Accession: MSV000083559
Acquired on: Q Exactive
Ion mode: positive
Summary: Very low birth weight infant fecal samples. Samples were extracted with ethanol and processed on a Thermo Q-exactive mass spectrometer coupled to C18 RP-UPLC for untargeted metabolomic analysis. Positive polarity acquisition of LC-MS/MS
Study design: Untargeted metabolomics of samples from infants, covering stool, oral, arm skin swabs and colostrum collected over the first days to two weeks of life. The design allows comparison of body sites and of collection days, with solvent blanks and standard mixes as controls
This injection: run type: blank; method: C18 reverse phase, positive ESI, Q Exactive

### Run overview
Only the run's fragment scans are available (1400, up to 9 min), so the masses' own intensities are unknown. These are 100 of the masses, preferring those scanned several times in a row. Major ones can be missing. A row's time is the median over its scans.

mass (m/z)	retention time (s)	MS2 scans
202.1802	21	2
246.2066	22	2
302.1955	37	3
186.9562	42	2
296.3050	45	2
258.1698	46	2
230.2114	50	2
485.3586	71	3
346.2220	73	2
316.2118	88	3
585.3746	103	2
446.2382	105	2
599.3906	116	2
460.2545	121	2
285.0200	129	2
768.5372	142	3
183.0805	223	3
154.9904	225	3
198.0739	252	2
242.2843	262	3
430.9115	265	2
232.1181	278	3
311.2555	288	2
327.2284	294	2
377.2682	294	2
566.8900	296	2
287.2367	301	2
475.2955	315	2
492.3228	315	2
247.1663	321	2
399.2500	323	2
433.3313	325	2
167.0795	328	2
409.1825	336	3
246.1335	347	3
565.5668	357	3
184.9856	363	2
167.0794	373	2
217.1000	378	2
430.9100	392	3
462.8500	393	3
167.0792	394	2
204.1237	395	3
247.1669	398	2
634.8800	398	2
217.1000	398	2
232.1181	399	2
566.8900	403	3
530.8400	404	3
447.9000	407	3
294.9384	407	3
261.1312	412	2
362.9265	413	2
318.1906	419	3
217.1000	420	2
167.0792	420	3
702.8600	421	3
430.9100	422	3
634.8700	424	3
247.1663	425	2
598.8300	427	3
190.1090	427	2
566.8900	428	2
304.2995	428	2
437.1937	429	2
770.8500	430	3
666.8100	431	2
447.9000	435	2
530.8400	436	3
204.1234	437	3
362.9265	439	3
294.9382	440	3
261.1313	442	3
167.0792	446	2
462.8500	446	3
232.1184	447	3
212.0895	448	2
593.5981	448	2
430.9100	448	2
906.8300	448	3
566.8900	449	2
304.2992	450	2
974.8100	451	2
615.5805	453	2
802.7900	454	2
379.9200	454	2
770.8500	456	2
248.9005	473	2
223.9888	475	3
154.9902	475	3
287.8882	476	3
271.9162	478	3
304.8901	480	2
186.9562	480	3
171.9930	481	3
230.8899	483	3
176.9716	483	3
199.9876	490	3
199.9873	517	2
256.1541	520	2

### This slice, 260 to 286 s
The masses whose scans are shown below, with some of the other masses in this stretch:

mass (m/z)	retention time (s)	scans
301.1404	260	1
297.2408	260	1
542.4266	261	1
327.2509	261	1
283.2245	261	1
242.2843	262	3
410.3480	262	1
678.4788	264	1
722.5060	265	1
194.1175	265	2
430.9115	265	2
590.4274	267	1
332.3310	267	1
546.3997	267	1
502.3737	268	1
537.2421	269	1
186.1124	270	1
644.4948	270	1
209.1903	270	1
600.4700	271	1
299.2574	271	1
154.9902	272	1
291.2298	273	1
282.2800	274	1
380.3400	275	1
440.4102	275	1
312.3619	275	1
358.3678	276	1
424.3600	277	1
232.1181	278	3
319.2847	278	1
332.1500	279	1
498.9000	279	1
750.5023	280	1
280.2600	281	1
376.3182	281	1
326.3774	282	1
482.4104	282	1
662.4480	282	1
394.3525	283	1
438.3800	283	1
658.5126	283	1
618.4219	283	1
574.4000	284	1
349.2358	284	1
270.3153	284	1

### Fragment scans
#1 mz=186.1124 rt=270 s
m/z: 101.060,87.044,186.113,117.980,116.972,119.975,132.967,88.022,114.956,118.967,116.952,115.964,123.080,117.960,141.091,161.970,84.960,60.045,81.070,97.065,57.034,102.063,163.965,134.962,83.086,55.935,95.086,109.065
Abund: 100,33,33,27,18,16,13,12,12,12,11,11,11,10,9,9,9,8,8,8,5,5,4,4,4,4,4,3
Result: Fragments: 141.091 C8H13O2+, 123.080 C8H11O+, 101.060 C5H9O2+, 87.044 C4H7O2+, 81.070 C6H9+, 60.045 C2H6NO+. Best ion formula, uncertain: C9H16NO3+. Confidence 0.76.

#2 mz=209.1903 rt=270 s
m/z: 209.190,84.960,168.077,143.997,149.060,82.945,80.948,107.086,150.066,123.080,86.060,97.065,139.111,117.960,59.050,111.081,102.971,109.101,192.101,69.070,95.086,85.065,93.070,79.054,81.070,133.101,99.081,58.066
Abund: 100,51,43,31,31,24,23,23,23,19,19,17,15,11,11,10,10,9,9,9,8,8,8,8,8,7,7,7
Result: Ion C14H25O+, likely [M+H]+ of C14H24O; structure open.

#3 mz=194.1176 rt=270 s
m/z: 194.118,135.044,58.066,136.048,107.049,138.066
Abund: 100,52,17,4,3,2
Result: Mass differences fit C3H9N to 135.044. Tentatively (4-carboxyphenyl)methyl-trimethylazanium, C[N+](C)(C)Cc1ccc(C(=O)O)cc1 or a related isomer (C11H16NO2, [M]+). Confidence 0.52.
Candidates for C11H16NO2 [M]+, with the chance of each: (4-carboxyphenyl)methyl-trimethylazanium, C[N+](C)(C)Cc1ccc(C(=O)O)cc1 (0.40) | (3-carboxyphenyl)methyl-trimethylazanium, C[N+](C)(C)Cc1cccc(C(=O)O)c1 (0.06) | not listed (0.54)

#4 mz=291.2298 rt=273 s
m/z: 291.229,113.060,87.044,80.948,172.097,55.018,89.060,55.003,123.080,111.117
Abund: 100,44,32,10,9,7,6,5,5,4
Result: Small ions: 111.117 C8H15+, 89.060 C4H9O2+, 87.044 C4H7O2+, 55.018 C3H3O+. Candidate ion formulas, none certain: C19H31O2+, score 0.30.

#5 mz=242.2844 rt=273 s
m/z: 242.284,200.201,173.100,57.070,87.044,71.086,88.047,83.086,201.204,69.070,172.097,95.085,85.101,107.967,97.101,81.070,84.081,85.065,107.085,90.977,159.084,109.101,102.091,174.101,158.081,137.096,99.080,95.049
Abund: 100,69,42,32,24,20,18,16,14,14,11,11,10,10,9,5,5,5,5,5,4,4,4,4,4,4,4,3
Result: Best ion formula, uncertain: C16H36N+.

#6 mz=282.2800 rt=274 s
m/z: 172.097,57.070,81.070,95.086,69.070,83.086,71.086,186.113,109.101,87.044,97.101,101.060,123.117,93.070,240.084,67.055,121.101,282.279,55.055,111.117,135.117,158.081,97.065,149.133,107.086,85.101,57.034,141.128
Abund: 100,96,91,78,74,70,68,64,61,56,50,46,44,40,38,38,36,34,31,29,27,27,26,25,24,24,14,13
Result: Fragment formulas: 95.086 C7H11+, 83.086 C6H11+, 81.070 C6H9+, 71.086 C5H11+, 69.070 C5H9+, 57.070 C4H9+. Best ion formula, uncertain: C18H36NO+. Confidence 0.79.

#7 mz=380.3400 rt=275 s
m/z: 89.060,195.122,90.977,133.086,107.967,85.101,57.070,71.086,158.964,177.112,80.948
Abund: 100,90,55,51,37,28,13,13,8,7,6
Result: Peaks explained: 195.122 C8H19O5+, 85.101 C6H13+, 71.086 C5H11+, 57.070 C4H9+. Likely 3,6,9,12-Tetraoxatetracosan-1-ol, CCCCCCCCCCCCOCCOCCOCCOCCO or a close isomer (C20H42O5, [M+NH4]+). Confidence 0.83.

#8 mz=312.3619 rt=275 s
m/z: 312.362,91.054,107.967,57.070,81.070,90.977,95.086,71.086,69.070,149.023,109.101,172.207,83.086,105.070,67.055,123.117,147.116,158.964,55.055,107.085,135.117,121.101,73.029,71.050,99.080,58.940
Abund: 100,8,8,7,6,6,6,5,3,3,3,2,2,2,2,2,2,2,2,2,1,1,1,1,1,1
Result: Small ions: 95.086 C7H11+, 91.054 C7H7+, 81.070 C6H9+, 71.086 C5H11+, 57.070 C4H9+. Commonly read as 91.054 (benzyl or tropylium), though other structures fit.

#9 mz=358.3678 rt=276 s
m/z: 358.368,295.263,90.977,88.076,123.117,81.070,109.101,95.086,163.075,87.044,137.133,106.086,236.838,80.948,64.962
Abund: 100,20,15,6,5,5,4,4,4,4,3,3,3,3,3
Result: The ion is C22H48NO2+.

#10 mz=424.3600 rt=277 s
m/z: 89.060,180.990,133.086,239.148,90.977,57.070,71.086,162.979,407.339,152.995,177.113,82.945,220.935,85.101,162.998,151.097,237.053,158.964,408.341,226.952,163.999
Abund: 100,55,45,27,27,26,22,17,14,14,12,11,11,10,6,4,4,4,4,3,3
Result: Assigned ions: 239.148 C10H23O6+, 71.086 C5H11+, 57.070 C4H9+. Tentatively Laureth-5, CCCCCCCCCCCCOCCOCCOCCOCCOCCO or a related isomer (C22H46O6, [M+NH4]+). Confidence 0.55. Likely class: Organooxygen compounds.

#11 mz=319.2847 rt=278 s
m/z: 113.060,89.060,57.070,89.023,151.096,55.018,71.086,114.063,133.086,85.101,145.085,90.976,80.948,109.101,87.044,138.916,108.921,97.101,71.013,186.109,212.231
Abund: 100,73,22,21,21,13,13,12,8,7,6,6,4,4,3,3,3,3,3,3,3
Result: Tentatively Triethylene Glycol Monododecyl Ether, CCCCCCCCCCCCOCCOCCOCCO or a related isomer (C18H38O4, [M+H]+). Confidence 0.60.

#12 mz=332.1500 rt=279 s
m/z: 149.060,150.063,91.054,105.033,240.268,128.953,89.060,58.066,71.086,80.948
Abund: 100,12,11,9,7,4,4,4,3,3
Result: Fragments: 149.060 C9H9O2+, 105.033 C7H5O+, 91.054 C7H7+. [M+NH4]+ of C18H18O5; best candidate, uncertain: Diethylene glycol dibenzoate, O=C(OCCOCCOC(=O)c1ccccc1)c1ccccc1. Confidence 0.68. Likely class: Benzene and substituted derivatives.
Candidates for C18H18O5 [M+NH4]+, with the chance of each: Diethylene glycol dibenzoate, O=C(OCCOCCOC(=O)c1ccccc1)c1ccccc1 (0.68) | not listed (0.32)

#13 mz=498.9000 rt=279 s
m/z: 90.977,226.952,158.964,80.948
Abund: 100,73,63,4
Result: Likely salt cluster ion. Confidence 0.96.

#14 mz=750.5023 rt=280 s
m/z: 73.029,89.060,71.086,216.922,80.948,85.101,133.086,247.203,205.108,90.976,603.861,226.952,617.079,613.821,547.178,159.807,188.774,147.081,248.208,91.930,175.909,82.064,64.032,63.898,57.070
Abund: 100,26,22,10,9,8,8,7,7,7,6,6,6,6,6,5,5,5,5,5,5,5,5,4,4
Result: Small ions: 89.060 C4H9O2+, 85.101 C6H13+, 73.029 C3H5O2+, 71.086 C5H11+. Commonly read as 89.060 (polyethylene glycol unit), though other structures fit.

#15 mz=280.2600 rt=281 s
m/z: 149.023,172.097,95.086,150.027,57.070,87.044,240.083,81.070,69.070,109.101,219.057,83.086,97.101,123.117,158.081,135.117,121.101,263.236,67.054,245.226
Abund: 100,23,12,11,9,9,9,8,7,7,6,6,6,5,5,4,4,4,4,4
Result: Small ions: 69.070 C5H9+, 57.070 C4H9+.

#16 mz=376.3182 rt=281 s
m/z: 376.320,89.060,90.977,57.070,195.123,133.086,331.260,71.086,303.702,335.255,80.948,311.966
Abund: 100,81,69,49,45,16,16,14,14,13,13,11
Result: Mass differences fit C2H7N to 331.260. Small ions: 89.060 C4H9O2+, 71.086 C5H11+, 57.070 C4H9+. Commonly read as 89.060 (polyethylene glycol unit), though other structures fit.

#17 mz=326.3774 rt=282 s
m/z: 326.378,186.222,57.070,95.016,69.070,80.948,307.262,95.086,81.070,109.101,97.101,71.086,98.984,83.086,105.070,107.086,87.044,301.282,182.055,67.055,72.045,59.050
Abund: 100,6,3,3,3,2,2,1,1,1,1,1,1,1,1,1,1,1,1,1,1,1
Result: Peaks explained: 186.222 C12H28N+, 97.101 C7H13+, 83.086 C6H11+, 71.086 C5H11+, 69.070 C5H9+, 57.070 C4H9+. Best ion formula, uncertain: C22H48N+.

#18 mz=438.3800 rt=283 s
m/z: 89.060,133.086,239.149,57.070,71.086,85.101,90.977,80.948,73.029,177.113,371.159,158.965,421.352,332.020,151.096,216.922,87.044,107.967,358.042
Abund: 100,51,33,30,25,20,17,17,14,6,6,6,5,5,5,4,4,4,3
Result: Peaks explained: 239.149 C10H23O6+, 71.086 C5H11+, 57.070 C4H9+. Ion C23H52NO6+, likely [M+NH4]+ of C23H48O6; structure open. Confidence 0.90. Likely class: Organooxygen compounds.

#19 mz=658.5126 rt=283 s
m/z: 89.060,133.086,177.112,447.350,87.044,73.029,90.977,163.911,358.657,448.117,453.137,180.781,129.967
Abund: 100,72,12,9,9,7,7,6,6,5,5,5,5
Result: Peaks explained: 177.112 C8H17O4+, 133.086 C6H13O3+, 89.060 C4H9O2+. Ion C33H72NO11+, likely [M+NH4]+ of C33H68O11; structure open. Confidence 0.76.
Candidates for C33H68O11 [M+NH4]+, with the chance of each: C13-Alcohol-10-ethoxylate, CCCCCCCCCCCCCOCCOCCOCCOCCOCCOCCOCCOCCOCCOCCO (0.23) | CCCCCCCCCCCC(C)OCCOCCOCCOCCOCCOCCOCCOCCOCCOCCO (0.20) | CC(C)CCCCCCCCCCOCCOCCOCCOCCOCCOCCOCCOCCOCCOCCO (0.05) | not listed (0.52)

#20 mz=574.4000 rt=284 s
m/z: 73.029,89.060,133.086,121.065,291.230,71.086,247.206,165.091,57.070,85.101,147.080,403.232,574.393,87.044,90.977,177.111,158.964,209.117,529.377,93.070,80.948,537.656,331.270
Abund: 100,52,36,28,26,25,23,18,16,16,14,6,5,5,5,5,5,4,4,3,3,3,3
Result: Tentatively CCCCCCCCCc1ccc(OCCOCCOCCOCCOCCOCCOCCC(=O)O)cc1 or a related isomer (C30H52O9, [M+NH4]+). Confidence 0.52.
Candidates for C30H52O9 [M+NH4]+, with the chance of each: CCCCCCCCCc1ccc(OCCOCCOCCOCCOCCOCCOCCC(=O)O)cc1 (0.21) | CCCCCCCCCc1ccc(OCCOCCOCCOCCOCCOCCOCCOC=O)cc1 (in silico) (0.05) | not listed (0.74)

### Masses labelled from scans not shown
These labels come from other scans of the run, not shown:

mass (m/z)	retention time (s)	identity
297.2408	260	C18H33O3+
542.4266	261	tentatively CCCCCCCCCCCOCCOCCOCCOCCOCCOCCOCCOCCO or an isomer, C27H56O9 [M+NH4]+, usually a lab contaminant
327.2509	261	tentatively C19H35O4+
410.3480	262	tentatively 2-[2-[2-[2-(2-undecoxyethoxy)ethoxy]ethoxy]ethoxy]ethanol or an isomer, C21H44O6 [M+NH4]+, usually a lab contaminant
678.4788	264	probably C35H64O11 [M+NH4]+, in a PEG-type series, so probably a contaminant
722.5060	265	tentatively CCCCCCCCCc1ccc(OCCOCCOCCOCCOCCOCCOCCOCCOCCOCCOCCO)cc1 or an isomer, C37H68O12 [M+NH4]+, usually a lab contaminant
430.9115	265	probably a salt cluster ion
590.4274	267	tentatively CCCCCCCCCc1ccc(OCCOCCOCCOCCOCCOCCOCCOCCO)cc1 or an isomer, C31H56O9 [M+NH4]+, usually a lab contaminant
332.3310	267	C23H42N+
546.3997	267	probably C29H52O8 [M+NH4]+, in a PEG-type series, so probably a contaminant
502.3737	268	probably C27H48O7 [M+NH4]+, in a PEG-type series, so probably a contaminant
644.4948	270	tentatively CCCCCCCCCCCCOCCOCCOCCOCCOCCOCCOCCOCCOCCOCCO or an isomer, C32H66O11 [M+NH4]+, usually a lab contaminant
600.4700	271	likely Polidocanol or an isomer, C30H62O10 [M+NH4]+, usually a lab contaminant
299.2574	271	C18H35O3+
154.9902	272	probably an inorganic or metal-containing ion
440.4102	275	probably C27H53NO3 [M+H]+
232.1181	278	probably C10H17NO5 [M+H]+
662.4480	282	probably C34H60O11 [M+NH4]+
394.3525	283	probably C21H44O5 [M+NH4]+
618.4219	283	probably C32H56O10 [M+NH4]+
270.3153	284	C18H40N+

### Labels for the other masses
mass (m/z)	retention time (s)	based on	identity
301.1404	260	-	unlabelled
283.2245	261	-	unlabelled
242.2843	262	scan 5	tentatively C16H36N+
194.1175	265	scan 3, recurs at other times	tentatively (4-carboxyphenyl)methyl-trimethylazanium or an isomer, C11H16NO2 [M]+, usually a lab contaminant (perhaps background, or a peak's tail)
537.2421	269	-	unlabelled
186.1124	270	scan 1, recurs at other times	tentatively C9H16NO3+ (perhaps background, or a peak's tail)
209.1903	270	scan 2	probably C14H24O [M+H]+
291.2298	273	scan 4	unlabelled
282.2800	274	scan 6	tentatively C18H36NO+
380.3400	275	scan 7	likely 3,6,9,12-Tetraoxatetracosan-1-ol or an isomer, C20H42O5 [M+NH4]+, usually a lab contaminant
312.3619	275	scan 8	unlabelled
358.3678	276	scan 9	probably C22H48NO2+
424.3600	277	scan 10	tentatively Laureth-5 or an isomer, C22H46O6 [M+NH4]+, usually a lab contaminant
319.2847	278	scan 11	tentatively Triethylene Glycol Monododecyl Ether or an isomer, C18H38O4 [M+H]+, usually a lab contaminant
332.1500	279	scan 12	tentatively Diethylene glycol dibenzoate, C18H18O5 [M+NH4]+, usually a lab contaminant
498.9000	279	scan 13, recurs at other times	probably a salt cluster ion (perhaps background, or a peak's tail)
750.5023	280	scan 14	unlabelled
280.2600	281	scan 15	unlabelled
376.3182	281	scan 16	unlabelled
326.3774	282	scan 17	tentatively C22H48N+
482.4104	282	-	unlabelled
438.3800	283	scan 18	probably C23H48O6 [M+NH4]+
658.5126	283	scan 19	probably C33H68O11 [M+NH4]+
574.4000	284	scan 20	tentatively CCCCCCCCCc1ccc(OCCOCCOCCOCCOCCOCCOCCC(=O)O)cc1 or an isomer, C30H52O9 [M+NH4]+, usually a lab contaminant
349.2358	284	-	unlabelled